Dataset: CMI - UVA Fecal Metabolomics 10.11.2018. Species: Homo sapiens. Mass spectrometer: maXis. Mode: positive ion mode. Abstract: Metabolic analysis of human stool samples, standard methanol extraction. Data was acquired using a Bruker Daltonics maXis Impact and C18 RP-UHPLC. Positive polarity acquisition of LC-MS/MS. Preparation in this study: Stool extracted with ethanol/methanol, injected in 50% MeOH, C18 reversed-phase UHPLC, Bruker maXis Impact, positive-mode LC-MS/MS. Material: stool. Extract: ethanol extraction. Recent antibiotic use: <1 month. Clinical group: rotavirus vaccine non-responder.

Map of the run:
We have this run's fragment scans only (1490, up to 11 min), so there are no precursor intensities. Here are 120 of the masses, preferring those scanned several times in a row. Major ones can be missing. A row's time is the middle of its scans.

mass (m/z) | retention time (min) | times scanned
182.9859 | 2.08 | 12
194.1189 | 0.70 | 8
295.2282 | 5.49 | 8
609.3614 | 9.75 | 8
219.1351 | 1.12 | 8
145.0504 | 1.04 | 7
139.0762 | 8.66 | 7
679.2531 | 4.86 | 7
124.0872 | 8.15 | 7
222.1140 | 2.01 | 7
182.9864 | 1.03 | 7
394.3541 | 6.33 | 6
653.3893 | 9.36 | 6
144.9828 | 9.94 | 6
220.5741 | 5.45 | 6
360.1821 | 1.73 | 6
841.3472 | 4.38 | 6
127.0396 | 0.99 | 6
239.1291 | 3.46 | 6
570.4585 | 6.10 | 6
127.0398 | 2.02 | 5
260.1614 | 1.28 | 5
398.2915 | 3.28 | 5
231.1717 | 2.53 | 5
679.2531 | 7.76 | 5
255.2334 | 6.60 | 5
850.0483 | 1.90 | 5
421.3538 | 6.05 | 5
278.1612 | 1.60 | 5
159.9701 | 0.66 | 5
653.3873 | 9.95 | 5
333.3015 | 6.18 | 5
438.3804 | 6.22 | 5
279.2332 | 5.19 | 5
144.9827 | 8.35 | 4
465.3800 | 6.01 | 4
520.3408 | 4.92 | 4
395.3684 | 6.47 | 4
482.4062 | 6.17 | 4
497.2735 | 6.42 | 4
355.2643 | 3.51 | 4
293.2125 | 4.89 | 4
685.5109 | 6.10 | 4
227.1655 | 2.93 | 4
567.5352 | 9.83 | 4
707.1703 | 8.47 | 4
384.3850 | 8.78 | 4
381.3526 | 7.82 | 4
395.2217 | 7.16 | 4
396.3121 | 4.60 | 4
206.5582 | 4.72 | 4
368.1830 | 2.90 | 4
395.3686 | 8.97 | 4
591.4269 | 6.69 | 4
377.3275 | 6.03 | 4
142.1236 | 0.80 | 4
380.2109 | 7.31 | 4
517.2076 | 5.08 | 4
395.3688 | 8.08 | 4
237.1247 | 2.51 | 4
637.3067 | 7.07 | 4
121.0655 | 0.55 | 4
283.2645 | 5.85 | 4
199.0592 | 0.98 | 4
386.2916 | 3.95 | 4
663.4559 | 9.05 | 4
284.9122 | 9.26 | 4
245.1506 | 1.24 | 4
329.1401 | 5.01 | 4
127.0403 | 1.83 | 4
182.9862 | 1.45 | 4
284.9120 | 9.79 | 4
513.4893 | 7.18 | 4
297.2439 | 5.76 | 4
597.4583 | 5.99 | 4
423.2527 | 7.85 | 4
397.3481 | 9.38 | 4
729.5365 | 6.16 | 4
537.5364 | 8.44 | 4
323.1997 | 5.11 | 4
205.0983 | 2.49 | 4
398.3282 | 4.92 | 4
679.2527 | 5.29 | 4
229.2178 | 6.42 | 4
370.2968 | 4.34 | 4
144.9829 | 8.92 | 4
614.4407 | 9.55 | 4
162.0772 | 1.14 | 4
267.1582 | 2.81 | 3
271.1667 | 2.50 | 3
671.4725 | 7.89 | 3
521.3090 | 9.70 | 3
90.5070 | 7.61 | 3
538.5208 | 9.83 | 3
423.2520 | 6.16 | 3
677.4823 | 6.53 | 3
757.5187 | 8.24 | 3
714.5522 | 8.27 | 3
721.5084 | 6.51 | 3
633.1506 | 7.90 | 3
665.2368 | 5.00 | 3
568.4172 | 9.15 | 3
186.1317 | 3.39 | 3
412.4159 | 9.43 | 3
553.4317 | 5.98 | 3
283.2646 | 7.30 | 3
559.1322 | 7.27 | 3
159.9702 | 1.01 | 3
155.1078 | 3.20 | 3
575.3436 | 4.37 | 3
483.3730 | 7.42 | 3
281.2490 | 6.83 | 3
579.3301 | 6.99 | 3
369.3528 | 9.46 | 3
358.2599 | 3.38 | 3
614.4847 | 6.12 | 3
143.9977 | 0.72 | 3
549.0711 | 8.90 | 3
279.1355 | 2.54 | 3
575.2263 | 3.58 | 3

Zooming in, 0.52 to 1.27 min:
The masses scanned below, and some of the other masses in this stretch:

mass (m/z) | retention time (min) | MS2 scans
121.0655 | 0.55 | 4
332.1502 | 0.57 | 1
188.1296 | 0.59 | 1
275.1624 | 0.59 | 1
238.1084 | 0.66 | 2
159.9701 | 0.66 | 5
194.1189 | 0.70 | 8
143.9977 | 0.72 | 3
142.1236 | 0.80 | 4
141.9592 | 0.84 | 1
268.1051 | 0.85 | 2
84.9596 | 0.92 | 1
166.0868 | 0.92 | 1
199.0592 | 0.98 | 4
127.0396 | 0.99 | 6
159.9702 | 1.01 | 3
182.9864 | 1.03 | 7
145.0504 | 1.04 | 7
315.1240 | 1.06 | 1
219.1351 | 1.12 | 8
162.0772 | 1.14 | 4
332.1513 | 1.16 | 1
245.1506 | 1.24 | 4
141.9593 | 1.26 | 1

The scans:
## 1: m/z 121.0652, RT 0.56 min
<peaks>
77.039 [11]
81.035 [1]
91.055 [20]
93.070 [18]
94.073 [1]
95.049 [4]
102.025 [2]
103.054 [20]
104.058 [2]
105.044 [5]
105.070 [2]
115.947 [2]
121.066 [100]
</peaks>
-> The ion is C8H9O+.
Fragment ions: 77.039 = C6H5+; 91.055 = C7H7+; 93.070 = C7H9+; 95.049 = C6H7O+; 103.054 = C8H7+; 121.066 = C8H9O+ precursor

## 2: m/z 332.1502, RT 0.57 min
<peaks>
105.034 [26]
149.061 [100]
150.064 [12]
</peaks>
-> Diethylene glycol dibenzoate, O=C(OCCOCCOC(=O)c1ccccc1)c1ccccc1; C18H18O5, [M+NH4]+. No standard was run. Class: Benzene and substituted derivatives.
Fragment ions: 105.034 = C7H5O+ benzoyl; 149.061 = C9H9O2+ (*CCOC(=O)c1ccccc1)
Chance of each structure for C18H18O5 [M+NH4]+: Diethylene glycol dibenzoate, O=C(OCCOCCOC(=O)c1ccccc1)c1ccccc1 (97%); not listed (3%)

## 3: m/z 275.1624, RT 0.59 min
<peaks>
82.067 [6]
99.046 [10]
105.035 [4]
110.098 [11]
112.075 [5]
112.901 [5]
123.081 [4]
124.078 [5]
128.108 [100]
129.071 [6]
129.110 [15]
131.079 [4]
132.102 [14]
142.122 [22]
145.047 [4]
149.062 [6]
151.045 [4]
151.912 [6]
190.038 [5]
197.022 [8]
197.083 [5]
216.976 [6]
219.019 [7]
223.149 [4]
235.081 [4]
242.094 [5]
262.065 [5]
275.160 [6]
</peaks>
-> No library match. Tentative formulas, best first: C12H23N2O5+, score 0.10. By mass alone: 110.098 C7H12N+.

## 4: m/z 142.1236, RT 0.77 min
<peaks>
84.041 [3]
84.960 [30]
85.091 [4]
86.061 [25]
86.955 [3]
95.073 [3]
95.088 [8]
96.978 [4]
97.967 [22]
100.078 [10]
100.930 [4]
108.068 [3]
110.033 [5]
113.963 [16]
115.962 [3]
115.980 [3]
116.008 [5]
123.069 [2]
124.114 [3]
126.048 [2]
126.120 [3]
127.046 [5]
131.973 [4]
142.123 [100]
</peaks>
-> Tentative composition C8H16NO+.

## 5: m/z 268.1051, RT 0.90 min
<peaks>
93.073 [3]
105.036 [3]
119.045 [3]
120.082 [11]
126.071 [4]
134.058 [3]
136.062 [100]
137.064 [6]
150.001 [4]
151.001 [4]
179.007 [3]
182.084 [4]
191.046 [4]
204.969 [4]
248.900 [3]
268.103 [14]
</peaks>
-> C10H14N5O4+; most likely C10H13N5O4 as [M+H]+. No structure assigned. Class: Purine nucleosides.
Fragment ions: 120.082 = C8H10N+; 136.062 = C5H6N5+; 268.103 = C10H14N5O4+ precursor
Chance of each structure for C10H13N5O4 [M+H]+: Adenosine, Nc1ncnc2c1ncn2C1OC(CO)C(O)C1O (26%); 2-(hydroxymethyl)-5-(2-imino-1H-purin-9-yl)oxolane-3,4-diol, N=c1nc2c(c[nH]1)ncn2C1OC(CO)C(O)C1O (5%); 2-(6-aminopurin-9-yl)-5-methoxyoxolane-3,4-diol, COC1OC(n2cnc3c(N)ncnc32)C(O)C1O (4%); 2-(6-aminopurin-9-yl)oxane-3,4,5-triol, Nc1ncnc2c1ncn2C1OCC(O)C(O)C1O (3%); not listed (62%)

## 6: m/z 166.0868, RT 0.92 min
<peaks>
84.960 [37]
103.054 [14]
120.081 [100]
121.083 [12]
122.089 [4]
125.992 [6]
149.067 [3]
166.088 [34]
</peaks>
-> Phenylalanine, NC(Cc1ccccc1)C(=O)O; C9H11NO2, [M+H]+. No standard was run. Class: Carboxylic acids and derivatives. A better scan would help confirm this.
Fragment ions: 103.054 = C8H7+; 120.081 = C8H10N+ phenylalanine immonium; 166.088 = C9H12NO2+ precursor
Chance of each structure for C9H11NO2 [M+H]+: Phenylalanine, NC(Cc1ccccc1)C(=O)O (92%); not listed (8%)

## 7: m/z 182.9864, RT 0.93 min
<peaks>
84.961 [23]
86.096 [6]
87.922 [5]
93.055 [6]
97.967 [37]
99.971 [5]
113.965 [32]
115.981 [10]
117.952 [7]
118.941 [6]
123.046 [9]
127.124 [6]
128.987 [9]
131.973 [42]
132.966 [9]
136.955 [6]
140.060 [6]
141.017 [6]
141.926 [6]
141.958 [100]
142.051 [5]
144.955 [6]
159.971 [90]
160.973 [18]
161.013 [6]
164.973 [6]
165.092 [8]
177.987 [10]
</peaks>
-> Reads as inorganic or metal-containing ion.

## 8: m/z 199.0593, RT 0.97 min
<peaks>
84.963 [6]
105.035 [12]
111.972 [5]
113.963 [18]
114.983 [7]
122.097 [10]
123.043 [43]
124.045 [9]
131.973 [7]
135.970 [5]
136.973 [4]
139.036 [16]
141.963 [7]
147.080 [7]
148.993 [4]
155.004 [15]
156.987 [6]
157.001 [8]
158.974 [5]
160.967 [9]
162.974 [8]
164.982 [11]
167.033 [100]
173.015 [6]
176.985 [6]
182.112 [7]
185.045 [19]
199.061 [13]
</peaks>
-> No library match. No formula scored well. Losses from the precursor: CH4O to 167.033.

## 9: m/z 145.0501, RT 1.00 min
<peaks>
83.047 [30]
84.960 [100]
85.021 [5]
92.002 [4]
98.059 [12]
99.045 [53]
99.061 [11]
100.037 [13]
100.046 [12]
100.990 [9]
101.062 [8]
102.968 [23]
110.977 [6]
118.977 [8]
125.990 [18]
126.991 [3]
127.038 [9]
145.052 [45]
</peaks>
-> The ion is C6H9O4+. Much of the strong signal is not assigned to this ion.

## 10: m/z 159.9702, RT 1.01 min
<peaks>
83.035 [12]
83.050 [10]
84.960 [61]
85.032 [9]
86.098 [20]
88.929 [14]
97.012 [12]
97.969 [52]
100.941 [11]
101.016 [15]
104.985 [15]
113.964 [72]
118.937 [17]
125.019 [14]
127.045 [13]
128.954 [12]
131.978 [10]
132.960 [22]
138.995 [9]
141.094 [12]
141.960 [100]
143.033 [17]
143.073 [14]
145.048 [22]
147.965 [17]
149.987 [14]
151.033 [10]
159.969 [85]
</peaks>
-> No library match. No formula scored well. Losses from the precursor: H2O to 141.960, HCN to 132.960, CH2O2 to 113.964.

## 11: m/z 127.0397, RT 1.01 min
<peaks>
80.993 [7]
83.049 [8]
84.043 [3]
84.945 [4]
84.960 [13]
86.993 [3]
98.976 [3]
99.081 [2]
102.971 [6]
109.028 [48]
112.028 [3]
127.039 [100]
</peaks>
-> The ion is C6H7O3+. A better scan would help confirm this.
Fragment ions: 83.049 = C5H7O+; 109.028 = C6H5O2+; 127.039 = C6H7O3+ precursor

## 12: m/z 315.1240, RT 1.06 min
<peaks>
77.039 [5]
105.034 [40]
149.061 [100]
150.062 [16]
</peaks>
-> C18H19O5+; most likely C18H18O5 as [M+H]+. No structure assigned. A better scan would help confirm this.
Fragment ions: 77.039 = C6H5+; 105.034 = C7H5O+; 149.061 = C9H9O2+
Chance of each structure for C18H18O5 [M+H]+: Diethylene glycol dibenzoate, O=C(OCCOCCOC(=O)c1ccccc1)c1ccccc1 (33%); not listed (67%)

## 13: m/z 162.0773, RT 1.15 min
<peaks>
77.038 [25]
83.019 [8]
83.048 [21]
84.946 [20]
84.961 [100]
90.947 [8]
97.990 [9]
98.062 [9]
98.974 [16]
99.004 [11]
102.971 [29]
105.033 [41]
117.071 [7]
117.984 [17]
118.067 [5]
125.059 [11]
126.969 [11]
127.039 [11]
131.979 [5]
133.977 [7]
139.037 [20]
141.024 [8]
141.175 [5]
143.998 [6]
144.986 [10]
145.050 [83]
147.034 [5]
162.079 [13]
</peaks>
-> Tentative composition C6H12NO4+. Much of the strong signal is not assigned to this ion.

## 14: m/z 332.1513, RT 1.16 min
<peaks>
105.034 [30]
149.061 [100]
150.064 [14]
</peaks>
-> Diethylene glycol dibenzoate, O=C(OCCOCCOC(=O)c1ccccc1)c1ccccc1; C18H18O5, [M+NH4]+. No standard was run.
Fragment ions: 105.034 = C7H5O+ benzoyl; 149.061 = C9H9O2+ (*CCOC(=O)c1ccccc1)
Chance of each structure for C18H18O5 [M+NH4]+: Diethylene glycol dibenzoate, O=C(OCCOCCOC(=O)c1ccccc1)c1ccccc1 (97%); not listed (3%)

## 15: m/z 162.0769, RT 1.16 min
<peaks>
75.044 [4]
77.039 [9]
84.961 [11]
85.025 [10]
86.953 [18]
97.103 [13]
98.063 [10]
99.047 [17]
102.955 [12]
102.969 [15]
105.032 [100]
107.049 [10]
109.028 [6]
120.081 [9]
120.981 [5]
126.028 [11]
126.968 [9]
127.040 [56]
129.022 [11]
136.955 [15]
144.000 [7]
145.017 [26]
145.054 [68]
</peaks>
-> The ion is C6H12NO4+. Much of the strong signal is not assigned to this ion.

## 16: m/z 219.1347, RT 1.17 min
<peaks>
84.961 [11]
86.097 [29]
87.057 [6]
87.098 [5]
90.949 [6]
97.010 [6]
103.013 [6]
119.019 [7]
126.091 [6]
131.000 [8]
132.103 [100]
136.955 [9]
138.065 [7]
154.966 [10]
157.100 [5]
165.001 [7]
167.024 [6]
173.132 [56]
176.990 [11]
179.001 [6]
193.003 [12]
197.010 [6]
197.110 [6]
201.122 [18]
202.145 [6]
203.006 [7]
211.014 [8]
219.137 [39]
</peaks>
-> [M+H]+ of C9H18N2O4; a weak lead is Serylleucine, CC(C)CC(NC(=O)C(N)CO)C(=O)O or something close to it. Class: Carboxylic acids and derivatives.
Fragment ions: 86.097 = C5H12N+; 103.013 = C2H3N2O3+; 126.091 = C7H12NO+; 132.103 = C6H14NO2+; 219.137 = C9H19N2O4+ precursor
Chance of each structure for C9H18N2O4 [M+H]+: Serylleucine, CC(C)CC(NC(=O)C(N)CO)C(=O)O (43%); Ser-Ile, CCC(C)C(NC(=O)C(N)CO)C(=O)O (8%); CC(C)CC(NC(=O)C(O)CN)C(=O)O (6%); not listed (43%)

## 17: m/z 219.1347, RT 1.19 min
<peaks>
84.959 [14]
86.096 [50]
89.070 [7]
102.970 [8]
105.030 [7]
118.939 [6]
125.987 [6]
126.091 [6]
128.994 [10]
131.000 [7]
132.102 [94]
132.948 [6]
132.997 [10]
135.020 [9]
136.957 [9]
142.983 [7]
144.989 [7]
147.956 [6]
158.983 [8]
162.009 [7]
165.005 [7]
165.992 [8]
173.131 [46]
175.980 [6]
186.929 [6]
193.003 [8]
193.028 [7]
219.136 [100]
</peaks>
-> [M+H]+ of C9H18N2O4; a weak lead is Serylleucine, CC(C)CC(NC(=O)C(N)CO)C(=O)O or something close to it. Class: Carboxylic acids and derivatives.
Fragment ions: 86.096 = C5H12N+; 89.070 = C3H9N2O+; 105.030 = C2H5N2O3+; 126.091 = C7H12NO+; 132.102 = C6H14NO2+; 219.136 = C9H19N2O4+ precursor
Chance of each structure for C9H18N2O4 [M+H]+: Serylleucine, CC(C)CC(NC(=O)C(N)CO)C(=O)O (43%); Ser-Ile, CCC(C)C(NC(=O)C(N)CO)C(=O)O (10%); CC(C)CC(NC(=O)C(O)CN)C(=O)O (7%); not listed (40%)

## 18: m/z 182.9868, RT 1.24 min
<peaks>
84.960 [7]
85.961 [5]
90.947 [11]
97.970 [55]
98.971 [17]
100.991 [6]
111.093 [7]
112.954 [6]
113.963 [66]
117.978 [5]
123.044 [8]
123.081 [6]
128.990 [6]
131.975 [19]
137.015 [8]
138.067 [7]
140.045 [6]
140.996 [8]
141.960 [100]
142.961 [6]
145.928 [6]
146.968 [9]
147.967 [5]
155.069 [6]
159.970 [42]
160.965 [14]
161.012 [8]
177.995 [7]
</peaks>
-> Reads as inorganic or metal-containing ion. A better scan would help confirm this.

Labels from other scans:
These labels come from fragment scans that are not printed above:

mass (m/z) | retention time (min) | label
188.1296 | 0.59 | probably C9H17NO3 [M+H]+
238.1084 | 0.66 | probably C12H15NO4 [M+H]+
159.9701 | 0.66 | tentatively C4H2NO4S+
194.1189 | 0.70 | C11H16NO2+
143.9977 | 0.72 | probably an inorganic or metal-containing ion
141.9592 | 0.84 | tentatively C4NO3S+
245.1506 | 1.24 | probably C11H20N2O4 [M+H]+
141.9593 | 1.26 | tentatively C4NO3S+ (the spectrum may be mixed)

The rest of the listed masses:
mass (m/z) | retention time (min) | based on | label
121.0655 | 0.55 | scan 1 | C8H9O+
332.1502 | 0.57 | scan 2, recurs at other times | Diethylene glycol dibenzoate, C18H18O5 [M+NH4]+, usually a lab contaminant (perhaps background, or a peak's tail)
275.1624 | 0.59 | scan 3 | unassigned
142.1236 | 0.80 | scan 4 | tentatively C8H16NO+
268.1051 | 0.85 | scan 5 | probably C10H13N5O4 [M+H]+
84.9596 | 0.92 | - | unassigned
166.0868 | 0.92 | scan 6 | likely Phenylalanine, C9H11NO2 [M+H]+
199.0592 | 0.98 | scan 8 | unassigned
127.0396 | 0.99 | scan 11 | probably C6H7O3+
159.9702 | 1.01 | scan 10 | unassigned
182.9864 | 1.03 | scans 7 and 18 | probably an inorganic or metal-containing ion
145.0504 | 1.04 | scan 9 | probably C6H9O4+ (the spectrum may be mixed)
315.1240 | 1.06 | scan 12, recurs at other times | probably C18H18O5 [M+H]+ (perhaps background, or a peak's tail)
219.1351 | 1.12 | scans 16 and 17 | tentatively Serylleucine or an isomer, C9H18N2O4 [M+H]+
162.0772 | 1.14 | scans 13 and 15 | tentatively C6H12NO4+ (the spectrum may be mixed)
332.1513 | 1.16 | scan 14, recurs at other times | Diethylene glycol dibenzoate, C18H18O5 [M+NH4]+, usually a lab contaminant (perhaps background, or a peak's tail)